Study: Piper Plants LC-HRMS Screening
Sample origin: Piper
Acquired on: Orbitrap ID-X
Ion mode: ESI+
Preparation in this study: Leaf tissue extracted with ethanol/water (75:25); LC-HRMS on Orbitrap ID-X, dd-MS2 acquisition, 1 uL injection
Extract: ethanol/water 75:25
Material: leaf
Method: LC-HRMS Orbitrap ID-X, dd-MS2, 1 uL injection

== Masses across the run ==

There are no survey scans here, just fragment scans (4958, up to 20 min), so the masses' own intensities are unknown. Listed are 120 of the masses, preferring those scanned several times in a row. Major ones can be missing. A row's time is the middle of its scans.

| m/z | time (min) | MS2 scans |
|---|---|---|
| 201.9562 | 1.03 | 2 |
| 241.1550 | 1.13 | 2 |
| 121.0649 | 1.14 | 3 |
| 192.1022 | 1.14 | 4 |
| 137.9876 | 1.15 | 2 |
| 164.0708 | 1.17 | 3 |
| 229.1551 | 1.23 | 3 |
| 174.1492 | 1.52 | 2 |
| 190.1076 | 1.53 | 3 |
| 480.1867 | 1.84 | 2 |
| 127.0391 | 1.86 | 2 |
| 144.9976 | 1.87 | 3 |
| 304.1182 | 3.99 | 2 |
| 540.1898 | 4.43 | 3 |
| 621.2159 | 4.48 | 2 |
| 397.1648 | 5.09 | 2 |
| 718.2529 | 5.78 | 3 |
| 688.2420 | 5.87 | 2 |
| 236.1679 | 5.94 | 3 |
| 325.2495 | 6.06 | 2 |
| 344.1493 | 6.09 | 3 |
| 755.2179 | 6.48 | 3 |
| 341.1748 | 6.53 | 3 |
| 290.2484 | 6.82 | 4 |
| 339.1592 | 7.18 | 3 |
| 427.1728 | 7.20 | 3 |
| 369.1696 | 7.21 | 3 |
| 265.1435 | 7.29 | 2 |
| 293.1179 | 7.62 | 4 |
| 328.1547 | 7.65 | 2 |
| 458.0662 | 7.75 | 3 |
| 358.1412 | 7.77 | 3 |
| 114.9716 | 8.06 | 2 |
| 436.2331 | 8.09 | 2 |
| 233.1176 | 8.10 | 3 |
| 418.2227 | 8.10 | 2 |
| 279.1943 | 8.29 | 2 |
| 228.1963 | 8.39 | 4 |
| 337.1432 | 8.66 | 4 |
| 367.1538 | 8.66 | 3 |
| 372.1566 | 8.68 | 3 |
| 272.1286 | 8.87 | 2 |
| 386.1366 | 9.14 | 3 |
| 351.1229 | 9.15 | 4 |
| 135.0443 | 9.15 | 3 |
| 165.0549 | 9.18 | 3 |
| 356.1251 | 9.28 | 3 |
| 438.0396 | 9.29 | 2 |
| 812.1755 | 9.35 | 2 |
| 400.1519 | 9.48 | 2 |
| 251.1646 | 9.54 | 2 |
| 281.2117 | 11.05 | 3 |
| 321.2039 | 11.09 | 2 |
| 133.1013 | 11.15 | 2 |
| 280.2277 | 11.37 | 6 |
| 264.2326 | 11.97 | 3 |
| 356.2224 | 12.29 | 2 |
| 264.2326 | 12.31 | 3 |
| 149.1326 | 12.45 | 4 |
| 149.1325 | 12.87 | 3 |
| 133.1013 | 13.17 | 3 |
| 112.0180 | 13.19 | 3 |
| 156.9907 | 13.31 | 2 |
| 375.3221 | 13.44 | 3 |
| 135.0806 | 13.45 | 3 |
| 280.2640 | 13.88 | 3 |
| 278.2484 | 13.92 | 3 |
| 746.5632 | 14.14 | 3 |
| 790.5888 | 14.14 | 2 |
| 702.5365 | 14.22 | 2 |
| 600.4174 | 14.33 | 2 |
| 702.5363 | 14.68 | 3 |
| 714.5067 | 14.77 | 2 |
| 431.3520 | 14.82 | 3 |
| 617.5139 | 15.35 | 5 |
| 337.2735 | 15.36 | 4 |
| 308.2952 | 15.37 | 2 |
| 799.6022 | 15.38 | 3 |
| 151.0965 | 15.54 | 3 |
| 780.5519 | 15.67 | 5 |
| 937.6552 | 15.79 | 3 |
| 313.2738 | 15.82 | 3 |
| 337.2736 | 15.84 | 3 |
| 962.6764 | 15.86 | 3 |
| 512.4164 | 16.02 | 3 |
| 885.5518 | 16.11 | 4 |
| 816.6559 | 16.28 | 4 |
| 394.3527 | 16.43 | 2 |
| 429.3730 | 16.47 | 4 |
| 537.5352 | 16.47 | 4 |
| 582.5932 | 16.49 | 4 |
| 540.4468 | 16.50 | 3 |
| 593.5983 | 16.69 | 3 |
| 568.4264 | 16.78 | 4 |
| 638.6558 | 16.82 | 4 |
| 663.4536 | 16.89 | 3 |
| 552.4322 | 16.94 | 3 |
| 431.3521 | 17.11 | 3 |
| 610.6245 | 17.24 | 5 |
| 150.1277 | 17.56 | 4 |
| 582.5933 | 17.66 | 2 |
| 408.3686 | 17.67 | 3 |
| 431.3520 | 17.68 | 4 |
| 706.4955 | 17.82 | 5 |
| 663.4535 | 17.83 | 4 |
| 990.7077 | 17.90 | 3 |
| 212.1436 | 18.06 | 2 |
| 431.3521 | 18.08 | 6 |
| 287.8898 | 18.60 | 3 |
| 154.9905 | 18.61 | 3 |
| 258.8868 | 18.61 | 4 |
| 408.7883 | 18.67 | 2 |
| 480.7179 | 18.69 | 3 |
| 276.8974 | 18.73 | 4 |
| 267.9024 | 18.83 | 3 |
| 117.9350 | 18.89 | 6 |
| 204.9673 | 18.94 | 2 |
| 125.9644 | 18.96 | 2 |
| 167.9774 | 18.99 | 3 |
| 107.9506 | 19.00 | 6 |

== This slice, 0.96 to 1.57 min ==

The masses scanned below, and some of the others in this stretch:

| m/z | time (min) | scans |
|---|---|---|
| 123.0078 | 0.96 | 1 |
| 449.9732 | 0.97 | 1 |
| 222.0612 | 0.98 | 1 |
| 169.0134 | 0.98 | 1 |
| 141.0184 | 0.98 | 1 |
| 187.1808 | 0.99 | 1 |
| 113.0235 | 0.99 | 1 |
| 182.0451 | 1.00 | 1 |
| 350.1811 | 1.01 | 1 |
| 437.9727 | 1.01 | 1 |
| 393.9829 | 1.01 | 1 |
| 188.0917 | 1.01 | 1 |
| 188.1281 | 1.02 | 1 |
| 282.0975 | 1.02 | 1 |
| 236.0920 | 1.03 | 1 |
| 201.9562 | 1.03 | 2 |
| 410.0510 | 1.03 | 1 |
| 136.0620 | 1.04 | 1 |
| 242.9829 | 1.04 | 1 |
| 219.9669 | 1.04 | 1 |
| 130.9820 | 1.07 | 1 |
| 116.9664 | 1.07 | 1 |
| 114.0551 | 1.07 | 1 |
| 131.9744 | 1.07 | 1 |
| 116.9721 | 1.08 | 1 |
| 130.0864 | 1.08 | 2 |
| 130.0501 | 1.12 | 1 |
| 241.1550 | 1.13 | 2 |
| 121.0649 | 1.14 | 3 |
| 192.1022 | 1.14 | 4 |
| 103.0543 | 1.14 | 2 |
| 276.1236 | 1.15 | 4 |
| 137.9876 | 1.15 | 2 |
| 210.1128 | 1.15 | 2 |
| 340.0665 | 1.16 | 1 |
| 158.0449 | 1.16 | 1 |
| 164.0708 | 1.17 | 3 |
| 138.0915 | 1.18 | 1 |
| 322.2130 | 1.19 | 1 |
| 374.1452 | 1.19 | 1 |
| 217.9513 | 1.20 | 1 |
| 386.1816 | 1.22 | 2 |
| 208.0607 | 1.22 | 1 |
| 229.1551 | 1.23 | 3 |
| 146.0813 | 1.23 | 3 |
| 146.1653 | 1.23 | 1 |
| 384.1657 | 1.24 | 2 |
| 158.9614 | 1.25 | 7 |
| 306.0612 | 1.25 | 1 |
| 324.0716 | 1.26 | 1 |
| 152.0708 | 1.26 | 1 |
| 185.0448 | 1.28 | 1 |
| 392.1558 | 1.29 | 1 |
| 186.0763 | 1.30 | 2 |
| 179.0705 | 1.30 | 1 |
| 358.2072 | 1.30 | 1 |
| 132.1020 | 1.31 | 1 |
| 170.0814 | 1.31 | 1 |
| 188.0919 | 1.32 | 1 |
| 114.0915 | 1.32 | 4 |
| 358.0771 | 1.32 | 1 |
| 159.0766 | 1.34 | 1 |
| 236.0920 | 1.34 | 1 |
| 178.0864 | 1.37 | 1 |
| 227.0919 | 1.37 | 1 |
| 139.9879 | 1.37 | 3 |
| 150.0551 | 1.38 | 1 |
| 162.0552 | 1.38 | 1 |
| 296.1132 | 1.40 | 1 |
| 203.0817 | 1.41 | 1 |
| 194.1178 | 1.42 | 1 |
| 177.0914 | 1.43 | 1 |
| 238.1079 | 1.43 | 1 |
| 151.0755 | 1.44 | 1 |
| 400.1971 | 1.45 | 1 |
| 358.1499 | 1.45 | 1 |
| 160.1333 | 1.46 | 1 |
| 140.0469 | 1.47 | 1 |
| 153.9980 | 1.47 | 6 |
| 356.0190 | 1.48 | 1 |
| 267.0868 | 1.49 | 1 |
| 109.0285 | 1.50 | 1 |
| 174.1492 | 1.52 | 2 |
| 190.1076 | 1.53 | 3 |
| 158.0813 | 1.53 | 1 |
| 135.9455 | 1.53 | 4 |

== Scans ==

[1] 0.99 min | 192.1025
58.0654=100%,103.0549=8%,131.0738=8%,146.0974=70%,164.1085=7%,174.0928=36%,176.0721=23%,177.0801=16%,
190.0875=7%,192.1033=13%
Ion formula C11H14NO2+; adduct and structure open. A better scan would help confirm this.

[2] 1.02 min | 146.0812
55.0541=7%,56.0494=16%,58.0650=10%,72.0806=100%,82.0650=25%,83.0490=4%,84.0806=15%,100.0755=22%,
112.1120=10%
Ion formula C6H12NO3+; adduct and structure open. Confidence 1.00.
Fragment ions:
- 100.0755 C5H10NO+ loss of CH2O2
- 84.0806 C5H10N+ loss of CH2O3
- 83.0490 C5H7O+ loss of CH5NO2
- 82.0650 C5H8N+ loss of CH2O2 + H2O
- 72.0806 C4H10N+ loss of C2H2O3
- 58.0650 C3H8N+ loss of C3H4O3
- 56.0494 C3H6N+ loss of C3H6O3
- 55.0541 C4H7+ loss of C2H5NO3

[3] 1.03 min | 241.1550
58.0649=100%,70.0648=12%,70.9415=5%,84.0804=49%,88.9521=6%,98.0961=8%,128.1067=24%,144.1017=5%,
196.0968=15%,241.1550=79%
Ion formula C12H21N2O3+; adduct and structure open. Confidence 1.00. Class: Carboxylic acids and derivatives.
Fragment ions:
- 241.1550 precursor
- 196.0968 C10H14NO3+ loss of C2H7N
- 144.1017 C7H14NO2+ loss of C5H7NO
- 128.1067 C7H14NO+
- 98.0961 C6H12N+
- 84.0804 C5H10N+
- 70.0648 C4H8N+
- 58.0649 C3H8N+

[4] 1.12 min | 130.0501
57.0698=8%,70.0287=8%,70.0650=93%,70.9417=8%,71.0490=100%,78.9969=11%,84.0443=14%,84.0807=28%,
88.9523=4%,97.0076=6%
Ion formula C5H8NO3+; adduct and structure open. Confidence 0.96.
Fragment ions:
- 84.0443 C4H6NO+ loss of CH2O2
- 71.0490 C4H7O+ loss of CHNO2
- 70.0287 C3H4NO+ loss of C2H4O2

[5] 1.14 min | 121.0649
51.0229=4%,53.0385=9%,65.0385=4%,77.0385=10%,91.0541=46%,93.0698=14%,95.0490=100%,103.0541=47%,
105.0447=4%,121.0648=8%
Ion formula C8H9O+; adduct and structure open. Confidence 1.00. Class: Benzene and substituted derivatives.
Fragment ions:
- 121.0648 precursor
- 103.0541 C8H7+ loss of H2O
- 95.0490 C6H7O+ loss of C2H2
- 93.0698 C7H9+ loss of CO
- 91.0541 C7H7+ loss of CH2O
- 77.0385 C6H5+ loss of C2H4O
- 53.0385 C4H5+ loss of C4H4O
- 51.0229 C4H3+ loss of C4H6O

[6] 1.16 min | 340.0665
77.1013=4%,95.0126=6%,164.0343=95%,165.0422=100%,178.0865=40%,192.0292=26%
Ion formula probably C14H14NO9+. Confidence 0.58.
Fragment ions:
- 192.0292 C9H6NO4+
- 178.0865 C10H12NO2+
- 165.0422 C8H7NO3+•
- 164.0343 C8H6NO3+
- 95.0126 C5H3O2+

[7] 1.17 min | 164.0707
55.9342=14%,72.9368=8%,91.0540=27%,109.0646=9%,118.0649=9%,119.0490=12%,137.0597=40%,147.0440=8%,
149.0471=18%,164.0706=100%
Ion formula C9H10NO2+; adduct and structure open. Confidence 0.99.
Fragment ions:
- 164.0706 precursor
- 149.0471 C8H7NO2+•
- 147.0440 C9H7O2+ loss of NH3
- 137.0597 C8H9O2+ loss of HCN
- 119.0490 C8H7O+ loss of CH3NO
- 118.0649 C8H8N+ loss of CH2O2
- 109.0646 C7H9O+ loss of C2HNO
- 91.0540 C7H7+ loss of C2H3NO2

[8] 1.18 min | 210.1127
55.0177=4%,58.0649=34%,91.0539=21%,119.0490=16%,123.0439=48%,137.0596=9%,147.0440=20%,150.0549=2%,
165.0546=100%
C11H16NO3+; most likely C11H15NO3 as [M+H]+. No structure assigned. Confidence 0.93.
Fragment ions:
- 165.0546 C9H9O3+ loss of C2H7N
- 147.0440 C9H7O2+
- 137.0596 C8H9O2+ loss of C3H7NO
- 123.0439 C7H7O2+ loss of C4H9NO
- 119.0490 C8H7O+ loss of C3H9NO2
- 91.0539 C7H7+
- 58.0649 C3H8N+

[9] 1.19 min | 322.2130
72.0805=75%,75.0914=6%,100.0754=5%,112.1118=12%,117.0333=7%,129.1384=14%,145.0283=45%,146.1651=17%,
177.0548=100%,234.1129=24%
C17H28N3O3+; most likely C17H27N3O3 as [M+H]+. No structure assigned. Confidence 0.96.
Fragment ions:
- 234.1129 C13H16NO3+ loss of C4H12N2
- 177.0548 C10H9O3+
- 146.1651 C7H20N3+
- 145.0283 C9H5O2+
- 129.1384 C7H17N2+
- 117.0333 C8H5O+
- 112.1118 C7H14N+
- 100.0754 C5H10NO+
- 75.0914 C3H11N2+
- 72.0805 C4H10N+
Possible structures for C17H27N3O3 [M+H]+ (probability):
- COc1cc(C=CC(=O)NCCCNCCCCN)ccc1O (in silico) (0.18)
- COc1cc(C=CC(=O)NCCCCNCCCN)ccc1O (0.16)
- other (0.66)

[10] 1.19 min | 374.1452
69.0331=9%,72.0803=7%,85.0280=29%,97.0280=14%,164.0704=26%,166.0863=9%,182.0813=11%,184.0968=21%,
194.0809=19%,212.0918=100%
Ion formula C16H24NO9+; adduct and structure open. Confidence 1.00.
Fragment ions:
- 212.0918 C10H14NO4+
- 194.0809 C10H12NO3+
- 184.0968 C9H14NO3+
- 182.0813 C9H12NO3+
- 166.0863 C9H12NO2+
- 164.0704 C9H10NO2+
- 97.0280 C5H5O2+
- 85.0280 C4H5O2+
- 72.0803 C4H10N+
- 69.0331 C4H5O+

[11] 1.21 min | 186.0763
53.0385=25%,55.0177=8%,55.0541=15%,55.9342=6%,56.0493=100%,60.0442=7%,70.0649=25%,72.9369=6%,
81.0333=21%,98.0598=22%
Ion formula C8H12NO4+; adduct and structure open. Confidence 1.00.
Fragment ions:
- 98.0598 C5H8NO+ loss of C3H4O3
- 81.0333 C5H5O+
- 70.0649 C4H8N+
- 60.0442 C2H6NO+
- 56.0493 C3H6N+
- 55.0541 C4H7+
- 55.0177 C3H3O+
- 53.0385 C4H5+
Possible structures for C8H13NO5 [M+H-H2O]+ (probability):
- N2-Acetyl-aminoadipate, CC(=O)NC(CCCC(=O)O)C(=O)O (0.15)
- other (0.85)

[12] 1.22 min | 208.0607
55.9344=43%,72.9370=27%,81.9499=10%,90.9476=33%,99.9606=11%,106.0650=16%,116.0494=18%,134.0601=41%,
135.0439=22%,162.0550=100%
Ion formula C10H10NO4+; adduct and structure open. Confidence 0.96.
Fragment ions:
- 162.0550 C9H8NO2+ loss of CH2O2
- 135.0439 C8H7O2+ loss of C2H3NO2
- 134.0601 C8H8NO+ loss of C2H2O3
- 116.0494 C8H6N+ loss of C2H4O4
- 106.0650 C7H8N+
Possible structures for C10H9NO4 [M+H]+ (probability):
- JS-1, O=C(O)C1Cc2cc(O)c(O)cc2C=N1 (0.13)
- 6,8-dihydroxy-3,4-dihydroisoquinoline-3-carboxylic acid, O=C(O)C1Cc2cc(O)cc(O)c2C=N1 (0.10)
- O=C(O)C1=CC2=C(C=C(O)C(=O)C2)CN1 (0.04)
- other (0.73)

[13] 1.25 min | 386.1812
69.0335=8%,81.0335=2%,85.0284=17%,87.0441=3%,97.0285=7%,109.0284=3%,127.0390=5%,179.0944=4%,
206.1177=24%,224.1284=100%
Ion formula C18H28NO8+; adduct and structure open. Confidence 1.00.
Fragment ions:
- 224.1284 C12H18NO3+
- 206.1177 C12H16NO2+
- 127.0390 C6H7O3+
- 97.0285 C5H5O2+
- 85.0284 C4H5O2+
- 69.0335 C4H5O+

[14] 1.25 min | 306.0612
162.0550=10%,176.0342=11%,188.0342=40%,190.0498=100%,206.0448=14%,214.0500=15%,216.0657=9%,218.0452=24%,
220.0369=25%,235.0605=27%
Ion formula probably C14H12NO7+. Confidence 0.54.
Fragment ions:
- 235.0605 C12H11O5+ loss of C2HNO2
- 220.0369 C11H8O5+•
- 218.0452 C11H8NO4+ loss of C3H4O3
- 216.0657 C12H10NO3+ loss of C2H2O4
- 214.0500 C12H8NO3+ loss of C2H4O4
- 206.0448 C10H8NO4+
- 190.0498 C10H8NO3+
- 188.0342 C10H6NO3+
- 176.0342 C9H6NO3+
- 162.0550 C9H8NO2+

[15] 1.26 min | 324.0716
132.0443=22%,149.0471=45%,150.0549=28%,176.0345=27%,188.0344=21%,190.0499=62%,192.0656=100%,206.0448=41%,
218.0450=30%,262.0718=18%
C14H14NO8+; most likely C14H13NO8 as [M+H]+. No structure assigned. Confidence 0.73.
Fragment ions:
- 218.0450 C11H8NO4+
- 206.0448 C10H8NO4+
- 192.0656 C10H10NO3+
- 190.0499 C10H8NO3+
- 188.0344 C10H6NO3+
- 176.0345 C9H6NO3+
- 150.0549 C8H8NO2+
- 149.0471 C8H7NO2+•
- 132.0443 C8H6NO+

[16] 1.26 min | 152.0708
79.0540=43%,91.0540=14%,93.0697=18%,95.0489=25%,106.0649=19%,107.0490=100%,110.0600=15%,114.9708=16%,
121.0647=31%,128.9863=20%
Ion formula C8H10NO2+; adduct and structure open. Confidence 1.00. Class: Phenols.
Fragment ions:
- 110.0600 C6H8NO+ loss of C2H2O
- 107.0490 C7H7O+ loss of CH3NO
- 106.0649 C7H8N+ loss of CH2O2
- 95.0489 C6H7O+ loss of C2H3NO
- 93.0697 C7H9+ loss of CHNO2
- 91.0540 C7H7+ loss of CH3NO2
- 79.0540 C6H7+ loss of C2H3NO2

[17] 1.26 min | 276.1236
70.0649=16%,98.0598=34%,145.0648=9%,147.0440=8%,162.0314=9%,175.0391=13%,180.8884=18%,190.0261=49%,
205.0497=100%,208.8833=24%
C15H18NO4+; most likely C15H17NO4 as [M+H]+. No structure assigned. Confidence 0.97.
Fragment ions:
- 205.0497 C11H9O4+ loss of C4H9N
- 190.0261 C10H6O4+•
- 175.0391 C10H7O3+
- 147.0440 C9H7O2+
- 145.0648 C10H9O+
- 98.0598 C5H8NO+
- 70.0649 C4H8N+
Possible structures for C15H17NO4 [M+H]+ (probability):
- COc1cc2c(cc1C=CC(=O)N1CCCC1)OCO2 (0.22)
- COc1cc(C=CC(=O)N2CCCC2)cc2c1OCO2 (0.05)
- other (0.73)

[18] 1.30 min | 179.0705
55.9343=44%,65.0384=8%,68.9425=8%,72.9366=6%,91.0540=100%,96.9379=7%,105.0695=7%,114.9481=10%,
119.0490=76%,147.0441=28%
Ion formula C10H11O3+; adduct and structure open. Confidence 1.00.
Fragment ions:
- 147.0441 C9H7O2+ loss of CH4O
- 119.0490 C8H7O+ loss of C2H4O2
- 105.0695 C8H9+ loss of C2H2O3
- 91.0540 C7H7+ loss of C3H4O3
- 65.0384 C5H5+
Possible structures for C10H10O3 [M+H]+ (probability):
- Coniferyl aldehyde, COc1cc(C=CC=O)ccc1O (0.06)
- CC=CC1=CC(=O)C(OC)=CC1=O (in silico) (0.05)
- other (0.89)

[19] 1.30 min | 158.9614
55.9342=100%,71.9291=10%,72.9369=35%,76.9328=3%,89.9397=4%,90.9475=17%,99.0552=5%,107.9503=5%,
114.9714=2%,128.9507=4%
Reads as salt cluster ion. Confidence 0.80.

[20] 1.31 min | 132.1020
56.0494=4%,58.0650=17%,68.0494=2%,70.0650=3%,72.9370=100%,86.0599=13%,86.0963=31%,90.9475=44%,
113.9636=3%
C6H14NO2+; most likely C6H13NO2 as [M+H]+. No structure assigned. Much of the strong signal is not assigned to this ion.

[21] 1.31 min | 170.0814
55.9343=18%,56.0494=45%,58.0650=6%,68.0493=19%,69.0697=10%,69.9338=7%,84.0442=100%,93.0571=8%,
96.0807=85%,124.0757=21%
Ion formula C8H12NO3+; adduct and structure open. Confidence 0.99.
Fragment ions:
- 124.0757 C7H10NO+ loss of CH2O2
- 96.0807 C6H10N+ loss of C2H2O3
- 84.0442 C4H6NO+ loss of C4H6O2
- 69.0697 C5H9+
- 68.0493 C4H6N+
- 58.0650 C3H8N+
- 56.0494 C3H6N+
Possible structures for C8H11NO3 [M+H]+ (probability):
- prop-2-enyl (2S)-5-oxopyrrolidine-2-carboxylate, C=CCOC(=O)C1CCC(=O)N1 (0.10)
- 1-cyclopropyl-5-oxopyrrolidine-2-carboxylic acid, O=C(O)C1CCC(=O)N1C1CC1 (0.08)
- other (0.82)

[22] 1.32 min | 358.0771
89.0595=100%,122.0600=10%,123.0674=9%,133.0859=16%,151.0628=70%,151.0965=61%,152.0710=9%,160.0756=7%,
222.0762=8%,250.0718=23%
Precursor ion composition C14H16NO10+; no structure assigned.
Fragment ions:
- 222.0762 C11H12NO4+
- 160.0756 C10H10NO+
- 152.0710 C8H10NO2+
- 151.0628 C8H9NO2+•
- 122.0600 C7H8NO+
- 89.0595 C4H9O2+

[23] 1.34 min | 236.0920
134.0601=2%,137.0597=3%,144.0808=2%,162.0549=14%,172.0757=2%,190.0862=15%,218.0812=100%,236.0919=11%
C12H14NO4+; most likely C12H13NO4 as [M+H]+. No structure assigned. Confidence 0.79.
Fragment ions:
- 236.0919 precursor
- 218.0812 C12H12NO3+ loss of H2O
- 190.0862 C11H12NO2+ loss of CH2O2
- 162.0549 C9H8NO2+ loss of C3H6O2

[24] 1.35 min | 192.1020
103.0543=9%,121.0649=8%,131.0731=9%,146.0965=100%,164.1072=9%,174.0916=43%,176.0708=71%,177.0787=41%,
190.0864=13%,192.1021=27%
Ion formula C11H14NO2+; adduct and structure open. Confidence 0.98.
Fragment ions:
- 192.1021 precursor
- 177.0787 C10H11NO2+•
- 176.0708 C10H10NO2+ loss of CH4
- 174.0916 C11H12NO+ loss of H2O
- 164.1072 C10H14NO+ loss of CO
- 146.0965 C10H12N+ loss of CH2O2
- 121.0649 C8H9O+ loss of C3H5NO
- 103.0543 C8H7+ loss of C3H7NO2

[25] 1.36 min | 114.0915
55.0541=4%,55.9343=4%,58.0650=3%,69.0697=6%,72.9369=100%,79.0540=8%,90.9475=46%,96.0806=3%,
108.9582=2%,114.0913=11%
Ion formula probably C6H12NO+. Much of the strong signal is not assigned to this ion.

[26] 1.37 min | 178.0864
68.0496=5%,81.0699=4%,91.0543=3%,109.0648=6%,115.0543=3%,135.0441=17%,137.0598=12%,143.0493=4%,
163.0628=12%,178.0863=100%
Ion formula C10H12NO2+; adduct and structure open. Confidence 1.00.
Fragment ions:
- 178.0863 precursor
- 163.0628 C9H9NO2+•
- 143.0493 C10H7O+ loss of H2O + NH3
- 137.0598 C8H9O2+ loss of C2H3N
- 135.0441 C8H7O2+ loss of C2H5N
- 115.0543 C9H7+ loss of CH5NO2
- 109.0648 C7H9O+ loss of C3H3NO
- 91.0543 C7H7+ loss of C3H5NO2
- 81.0699 C6H9+ loss of C4H3NO2
- 68.0496 C4H6N+

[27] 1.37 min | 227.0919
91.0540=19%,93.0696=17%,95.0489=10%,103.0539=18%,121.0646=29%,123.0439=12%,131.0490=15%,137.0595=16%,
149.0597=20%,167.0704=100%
C11H15O5+; most likely C11H14O5 as [M+H]+. No structure assigned. Confidence 0.98.
Fragment ions:
- 167.0704 C9H11O3+ loss of C2H4O2
- 149.0597 C9H9O2+ loss of C2H6O3
- 137.0595 C8H9O2+ loss of C3H6O3
- 131.0490 C9H7O+
- 123.0439 C7H7O2+
- 121.0646 C8H9O+
- 103.0539 C8H7+
- 95.0489 C6H7O+
- 93.0696 C7H9+
- 91.0540 C7H7+

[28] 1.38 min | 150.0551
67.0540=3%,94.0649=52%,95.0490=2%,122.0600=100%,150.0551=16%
Ion formula C8H8NO2+; adduct and structure open. Confidence 1.00. Class: Pyridines and derivatives.
Fragment ions:
- 150.0551 precursor
- 122.0600 C7H8NO+ loss of CO
- 94.0649 C6H8N+ loss of C2O2

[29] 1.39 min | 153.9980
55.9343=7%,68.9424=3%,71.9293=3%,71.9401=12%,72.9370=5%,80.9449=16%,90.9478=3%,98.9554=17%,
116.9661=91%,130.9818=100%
Reads as inorganic or metal-containing ion. Confidence 0.80.

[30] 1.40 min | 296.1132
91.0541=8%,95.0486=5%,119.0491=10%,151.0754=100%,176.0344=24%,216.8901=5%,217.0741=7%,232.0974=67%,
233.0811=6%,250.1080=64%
C14H18NO6+; most likely C14H17NO6 as [M+H]+. No structure assigned. Confidence 0.98.
Fragment ions:
- 250.1080 C13H16NO4+ loss of CH2O2
- 233.0811 C13H13O4+ loss of CH5NO2
- 232.0974 C13H14NO3+ loss of CH2O2 + H2O
- 176.0344 C9H6NO3+
- 151.0754 C9H11O2+
- 119.0491 C8H7O+
- 95.0486 C6H7O+
- 91.0541 C7H7+

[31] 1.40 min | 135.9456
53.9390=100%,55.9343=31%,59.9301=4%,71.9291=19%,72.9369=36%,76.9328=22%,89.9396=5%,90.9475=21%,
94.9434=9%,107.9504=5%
Reads as inorganic or metal-containing ion. Confidence 0.80.

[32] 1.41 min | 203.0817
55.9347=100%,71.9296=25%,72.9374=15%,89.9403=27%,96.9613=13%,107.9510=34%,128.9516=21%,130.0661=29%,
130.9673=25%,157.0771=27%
Ion formula C11H11N2O2+; adduct and structure open. A better scan would help confirm this. Much of the strong signal is not assigned to this ion.

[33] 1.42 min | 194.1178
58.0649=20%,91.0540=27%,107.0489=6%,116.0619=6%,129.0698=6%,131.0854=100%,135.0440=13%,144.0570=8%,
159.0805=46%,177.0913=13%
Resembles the [M+H]+ spectrum of Salsolinol (CC1NCCc2cc(O)c(O)cc21, m/z 180.1019); the precursor differs by +CH2. So [M+H]+ of C11H15NO2. Reads as one more CH2 (methylated form or homolog). The scaffold is a hypothesis.
Fragment ions:
- 177.0913 C11H13O2+ loss of NH3
- 159.0805 C11H11O+ loss of H2O + NH3
- 135.0440 C8H7O2+ loss of C3H9N
- 131.0854 C10H11+ loss of CH5NO2
- 129.0698 C10H9+
- 107.0489 C7H7O+ loss of C4H9NO
- 91.0540 C7H7+

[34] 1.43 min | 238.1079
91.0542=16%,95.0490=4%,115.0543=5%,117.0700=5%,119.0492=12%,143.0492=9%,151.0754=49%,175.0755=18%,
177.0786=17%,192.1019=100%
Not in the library, but it fragments like 3-Methyl-L-phenylalanine (Cc1cccc(CC(N)C(=O)O)c1) offset by +58.0055 = +C2H2O2. Formula C12H15NO4, [M+H]+. The scaffold is a hypothesis.
Fragment ions:
- 192.1019 C11H14NO2+ loss of CH2O2
- 177.0786 C10H11NO2+•
- 175.0755 C11H11O2+ loss of CH5NO2
- 151.0754 C9H11O2+ loss of C3H5NO2
- 117.0700 C9H9+
- 115.0543 C9H7+
- 95.0490 C6H7O+
- 91.0542 C7H7+

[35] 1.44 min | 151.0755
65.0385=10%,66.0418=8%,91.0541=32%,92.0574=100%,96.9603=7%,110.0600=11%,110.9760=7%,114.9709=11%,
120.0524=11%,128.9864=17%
Ion formula C9H11O2+; adduct and structure open. Possibly formed in the source. Much of the strong signal is not assigned to this ion.

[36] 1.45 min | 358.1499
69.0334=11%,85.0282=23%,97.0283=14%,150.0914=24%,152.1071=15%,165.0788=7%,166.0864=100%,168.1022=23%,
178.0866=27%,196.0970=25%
Ion formula probably C16H24NO8+. Confidence 0.60.
Fragment ions:
- 196.0970 C10H14NO3+
- 178.0866 C10H12NO2+
- 168.1022 C9H14NO2+
- 166.0864 C9H12NO2+
- 152.1071 C9H14NO+
- 150.0914 C9H12NO+
- 97.0283 C5H5O2+
- 85.0282 C4H5O2+
- 69.0334 C4H5O+

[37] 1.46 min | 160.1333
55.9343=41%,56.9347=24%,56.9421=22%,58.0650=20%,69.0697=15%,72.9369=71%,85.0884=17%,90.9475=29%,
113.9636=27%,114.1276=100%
Ion formula C8H18NO2+; adduct and structure open. Much of the strong signal is not assigned to this ion.

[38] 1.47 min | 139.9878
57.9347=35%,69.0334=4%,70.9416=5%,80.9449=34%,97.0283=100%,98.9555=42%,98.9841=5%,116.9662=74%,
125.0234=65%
Reads as inorganic or metal-containing ion. Confidence 0.80.

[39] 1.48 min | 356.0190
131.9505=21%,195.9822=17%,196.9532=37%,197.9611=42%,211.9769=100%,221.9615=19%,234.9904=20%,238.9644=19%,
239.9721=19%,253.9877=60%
Reads as inorganic or metal-containing ion. Confidence 0.80.

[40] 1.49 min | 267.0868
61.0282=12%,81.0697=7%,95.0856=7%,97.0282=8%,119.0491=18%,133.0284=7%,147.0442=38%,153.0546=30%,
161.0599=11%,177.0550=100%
Ion formula C13H15O6+; adduct and structure open. Confidence 1.00.
Fragment ions:
- 177.0550 C10H9O3+ loss of C3H6O3
- 161.0599 C10H9O2+
- 153.0546 C8H9O3+
- 147.0442 C9H7O2+
- 133.0284 C8H5O2+
- 119.0491 C8H7O+
- 97.0282 C5H5O2+
- 95.0856 C7H11+
- 81.0697 C6H9+
- 61.0282 C2H5O2+

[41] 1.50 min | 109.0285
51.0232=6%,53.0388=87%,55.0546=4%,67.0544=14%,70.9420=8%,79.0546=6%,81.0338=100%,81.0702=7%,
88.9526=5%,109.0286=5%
Ion formula C6H5O2+; adduct and structure open. Confidence 1.00.
Fragment ions:
- 109.0286 precursor
- 81.0338 C5H5O+ loss of CO
- 53.0388 C4H5+ loss of C2O2
- 51.0232 C4H3+ loss of C2H2O2
Possible structures (probability):
- 5-Hydroxymethyl-2-furancarboxaldehyde, O=Cc1ccc(CO)o1 as [M+H-H2O]+ (0.21)
- 1,4-benzoquinone, O=C1C=CC(=O)C=C1 as [M+H]+ (0.04)
- other (0.75)

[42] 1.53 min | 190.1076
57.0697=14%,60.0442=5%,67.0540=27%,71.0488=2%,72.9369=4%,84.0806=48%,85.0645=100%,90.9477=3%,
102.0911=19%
Ion formula C8H16NO4+; adduct and structure open. Confidence 1.00.
Fragment ions:
- 102.0911 C5H12NO+ loss of C3H4O3
- 85.0645 C5H9O+
- 84.0806 C5H10N+
- 67.0540 C5H7+
- 60.0442 C2H6NO+
- 57.0697 C4H9+

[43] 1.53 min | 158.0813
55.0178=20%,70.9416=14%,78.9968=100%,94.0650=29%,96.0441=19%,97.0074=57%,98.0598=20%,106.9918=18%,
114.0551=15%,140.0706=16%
Ion formula probably C7H12NO3+. Much of the strong signal is not assigned to this ion.

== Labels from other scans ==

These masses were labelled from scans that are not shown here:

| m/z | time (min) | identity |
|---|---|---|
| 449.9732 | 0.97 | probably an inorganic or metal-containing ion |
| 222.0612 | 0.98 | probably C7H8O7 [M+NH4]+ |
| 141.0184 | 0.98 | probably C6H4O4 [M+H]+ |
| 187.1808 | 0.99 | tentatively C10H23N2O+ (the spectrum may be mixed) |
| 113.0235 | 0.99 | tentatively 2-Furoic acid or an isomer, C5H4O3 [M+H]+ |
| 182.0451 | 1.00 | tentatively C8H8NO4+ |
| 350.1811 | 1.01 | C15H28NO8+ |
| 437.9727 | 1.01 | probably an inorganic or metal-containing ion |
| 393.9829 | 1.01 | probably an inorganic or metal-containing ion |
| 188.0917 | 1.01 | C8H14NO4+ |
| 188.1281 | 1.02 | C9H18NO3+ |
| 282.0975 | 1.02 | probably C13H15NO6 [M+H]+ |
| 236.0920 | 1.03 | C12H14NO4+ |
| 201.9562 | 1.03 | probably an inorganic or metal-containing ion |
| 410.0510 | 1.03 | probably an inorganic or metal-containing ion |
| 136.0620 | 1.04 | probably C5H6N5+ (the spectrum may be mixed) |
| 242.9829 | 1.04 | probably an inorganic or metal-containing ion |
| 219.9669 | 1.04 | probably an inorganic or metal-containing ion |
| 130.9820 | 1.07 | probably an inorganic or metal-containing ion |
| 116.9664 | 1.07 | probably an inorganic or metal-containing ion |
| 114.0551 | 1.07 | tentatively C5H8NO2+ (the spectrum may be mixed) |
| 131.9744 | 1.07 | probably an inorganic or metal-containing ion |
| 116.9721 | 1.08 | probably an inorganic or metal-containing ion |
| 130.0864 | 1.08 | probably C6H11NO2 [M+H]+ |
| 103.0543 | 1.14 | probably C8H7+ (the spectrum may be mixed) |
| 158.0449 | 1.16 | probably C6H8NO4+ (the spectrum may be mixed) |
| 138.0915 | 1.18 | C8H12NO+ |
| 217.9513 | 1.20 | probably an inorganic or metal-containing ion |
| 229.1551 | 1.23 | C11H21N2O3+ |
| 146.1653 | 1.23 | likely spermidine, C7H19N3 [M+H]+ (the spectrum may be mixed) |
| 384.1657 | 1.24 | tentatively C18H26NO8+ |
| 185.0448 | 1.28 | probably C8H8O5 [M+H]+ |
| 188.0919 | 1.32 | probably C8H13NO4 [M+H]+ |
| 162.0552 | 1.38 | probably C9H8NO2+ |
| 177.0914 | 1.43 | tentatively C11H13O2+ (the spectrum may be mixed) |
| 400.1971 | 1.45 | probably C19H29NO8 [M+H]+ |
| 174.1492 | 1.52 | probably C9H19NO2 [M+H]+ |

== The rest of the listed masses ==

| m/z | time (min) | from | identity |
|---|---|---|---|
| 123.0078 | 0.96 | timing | probably [M+H-H2O]+ of the molecule that gives 141.0184 (C6H4O4) |
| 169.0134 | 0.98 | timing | probably [M+H-2H2O]+ of the molecule that gives 222.0612 (C7H8O7) |
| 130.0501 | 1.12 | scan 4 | C5H8NO3+ |
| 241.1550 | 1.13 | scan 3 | C12H21N2O3+ |
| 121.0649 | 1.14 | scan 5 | C8H9O+ |
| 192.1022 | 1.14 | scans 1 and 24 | probably C11H14NO2+ |
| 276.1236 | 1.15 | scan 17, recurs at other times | probably C15H17NO4 [M+H]+ (perhaps background, or a peak's tail) |
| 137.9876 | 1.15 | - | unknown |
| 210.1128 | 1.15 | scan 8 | probably C11H15NO3 [M+H]+ |
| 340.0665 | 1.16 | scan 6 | tentatively C14H14NO9+ |
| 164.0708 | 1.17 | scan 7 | C9H10NO2+ |
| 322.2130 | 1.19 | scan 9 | probably C17H27N3O3 [M+H]+ |
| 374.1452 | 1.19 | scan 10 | C16H24NO9+ |
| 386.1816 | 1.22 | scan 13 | C18H28NO8+ |
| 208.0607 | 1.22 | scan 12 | C10H10NO4+ |
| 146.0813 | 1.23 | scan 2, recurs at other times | C6H12NO3+ (perhaps background, or a peak's tail) |
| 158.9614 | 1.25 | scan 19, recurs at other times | probably a salt cluster ion (perhaps background, or a peak's tail) |
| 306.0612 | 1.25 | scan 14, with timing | probably [M+H-H2O]+ of the molecule that gives 324.0716 (C14H13NO8) |
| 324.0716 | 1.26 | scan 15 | probably C14H13NO8 [M+H]+ |
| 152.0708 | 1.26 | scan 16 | C8H10NO2+ |
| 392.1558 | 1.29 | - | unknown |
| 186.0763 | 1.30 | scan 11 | C8H12NO4+ |
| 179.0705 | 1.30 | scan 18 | C10H11O3+ |
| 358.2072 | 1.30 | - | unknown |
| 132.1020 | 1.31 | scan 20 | probably C6H13NO2 [M+H]+ (the spectrum may be mixed) |
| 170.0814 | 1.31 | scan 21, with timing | probably [M+H-H2O]+ of the molecule that gives 188.0919 (C8H13NO4) |
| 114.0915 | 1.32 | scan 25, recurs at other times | tentatively C6H12NO+ (the spectrum may be mixed) (perhaps background, or a peak's tail) |
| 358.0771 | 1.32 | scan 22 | C14H16NO10+ |
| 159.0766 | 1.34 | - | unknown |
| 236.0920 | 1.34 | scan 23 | probably C12H13NO4 [M+H]+ |
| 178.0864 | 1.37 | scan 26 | C10H12NO2+ |
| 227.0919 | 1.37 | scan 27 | probably C11H14O5 [M+H]+ |
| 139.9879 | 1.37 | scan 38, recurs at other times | probably an inorganic or metal-containing ion (perhaps background, or a peak's tail) |
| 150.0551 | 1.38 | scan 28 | C8H8NO2+ |
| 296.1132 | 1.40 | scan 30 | probably C14H17NO6 [M+H]+ |
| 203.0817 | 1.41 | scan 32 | probably C11H11N2O2+ (the spectrum may be mixed) |
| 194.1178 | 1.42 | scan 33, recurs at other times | probably C11H15NO2 [M+H]+ (perhaps background, or a peak's tail) |
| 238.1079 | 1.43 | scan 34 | probably C12H15NO4 [M+H]+ |
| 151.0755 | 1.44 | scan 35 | probably C9H11O2+ (the spectrum may be mixed) |
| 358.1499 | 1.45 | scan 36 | tentatively C16H24NO8+ |
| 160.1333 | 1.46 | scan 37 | probably C8H18NO2+ (the spectrum may be mixed) |
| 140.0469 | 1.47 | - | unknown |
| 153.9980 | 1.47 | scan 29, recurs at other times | probably an inorganic or metal-containing ion (perhaps background, or a peak's tail) |
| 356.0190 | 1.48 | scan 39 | probably an inorganic or metal-containing ion |
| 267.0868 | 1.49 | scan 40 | C13H15O6+ |
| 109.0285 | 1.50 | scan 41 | C6H5O2+ |
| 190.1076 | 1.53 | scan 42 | C8H16NO4+ |
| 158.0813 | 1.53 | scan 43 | tentatively C7H12NO3+ (the spectrum may be mixed) |
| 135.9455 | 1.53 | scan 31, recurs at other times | probably an inorganic or metal-containing ion (perhaps background, or a peak's tail) |

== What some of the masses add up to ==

- At 0.98 min, 2 masses probably come from one molecule, C7H8O7: 222.0612 [M+NH4]+ and 169.0134 [M+H-2H2O]+.
- At 0.98 min, 2 masses probably come from one molecule, C6H4O4: 141.0184 [M+H]+ and 123.0078 [M+H-H2O]+.
- At 1.26 min, 2 masses probably come from one molecule, C14H13NO8: 324.0716 [M+H]+ and 306.0612 [M+H-H2O]+.
- At 1.32 min, 2 masses probably come from one molecule, C8H13NO4: 188.0919 [M+H]+ and 170.0814 [M+H-H2O]+.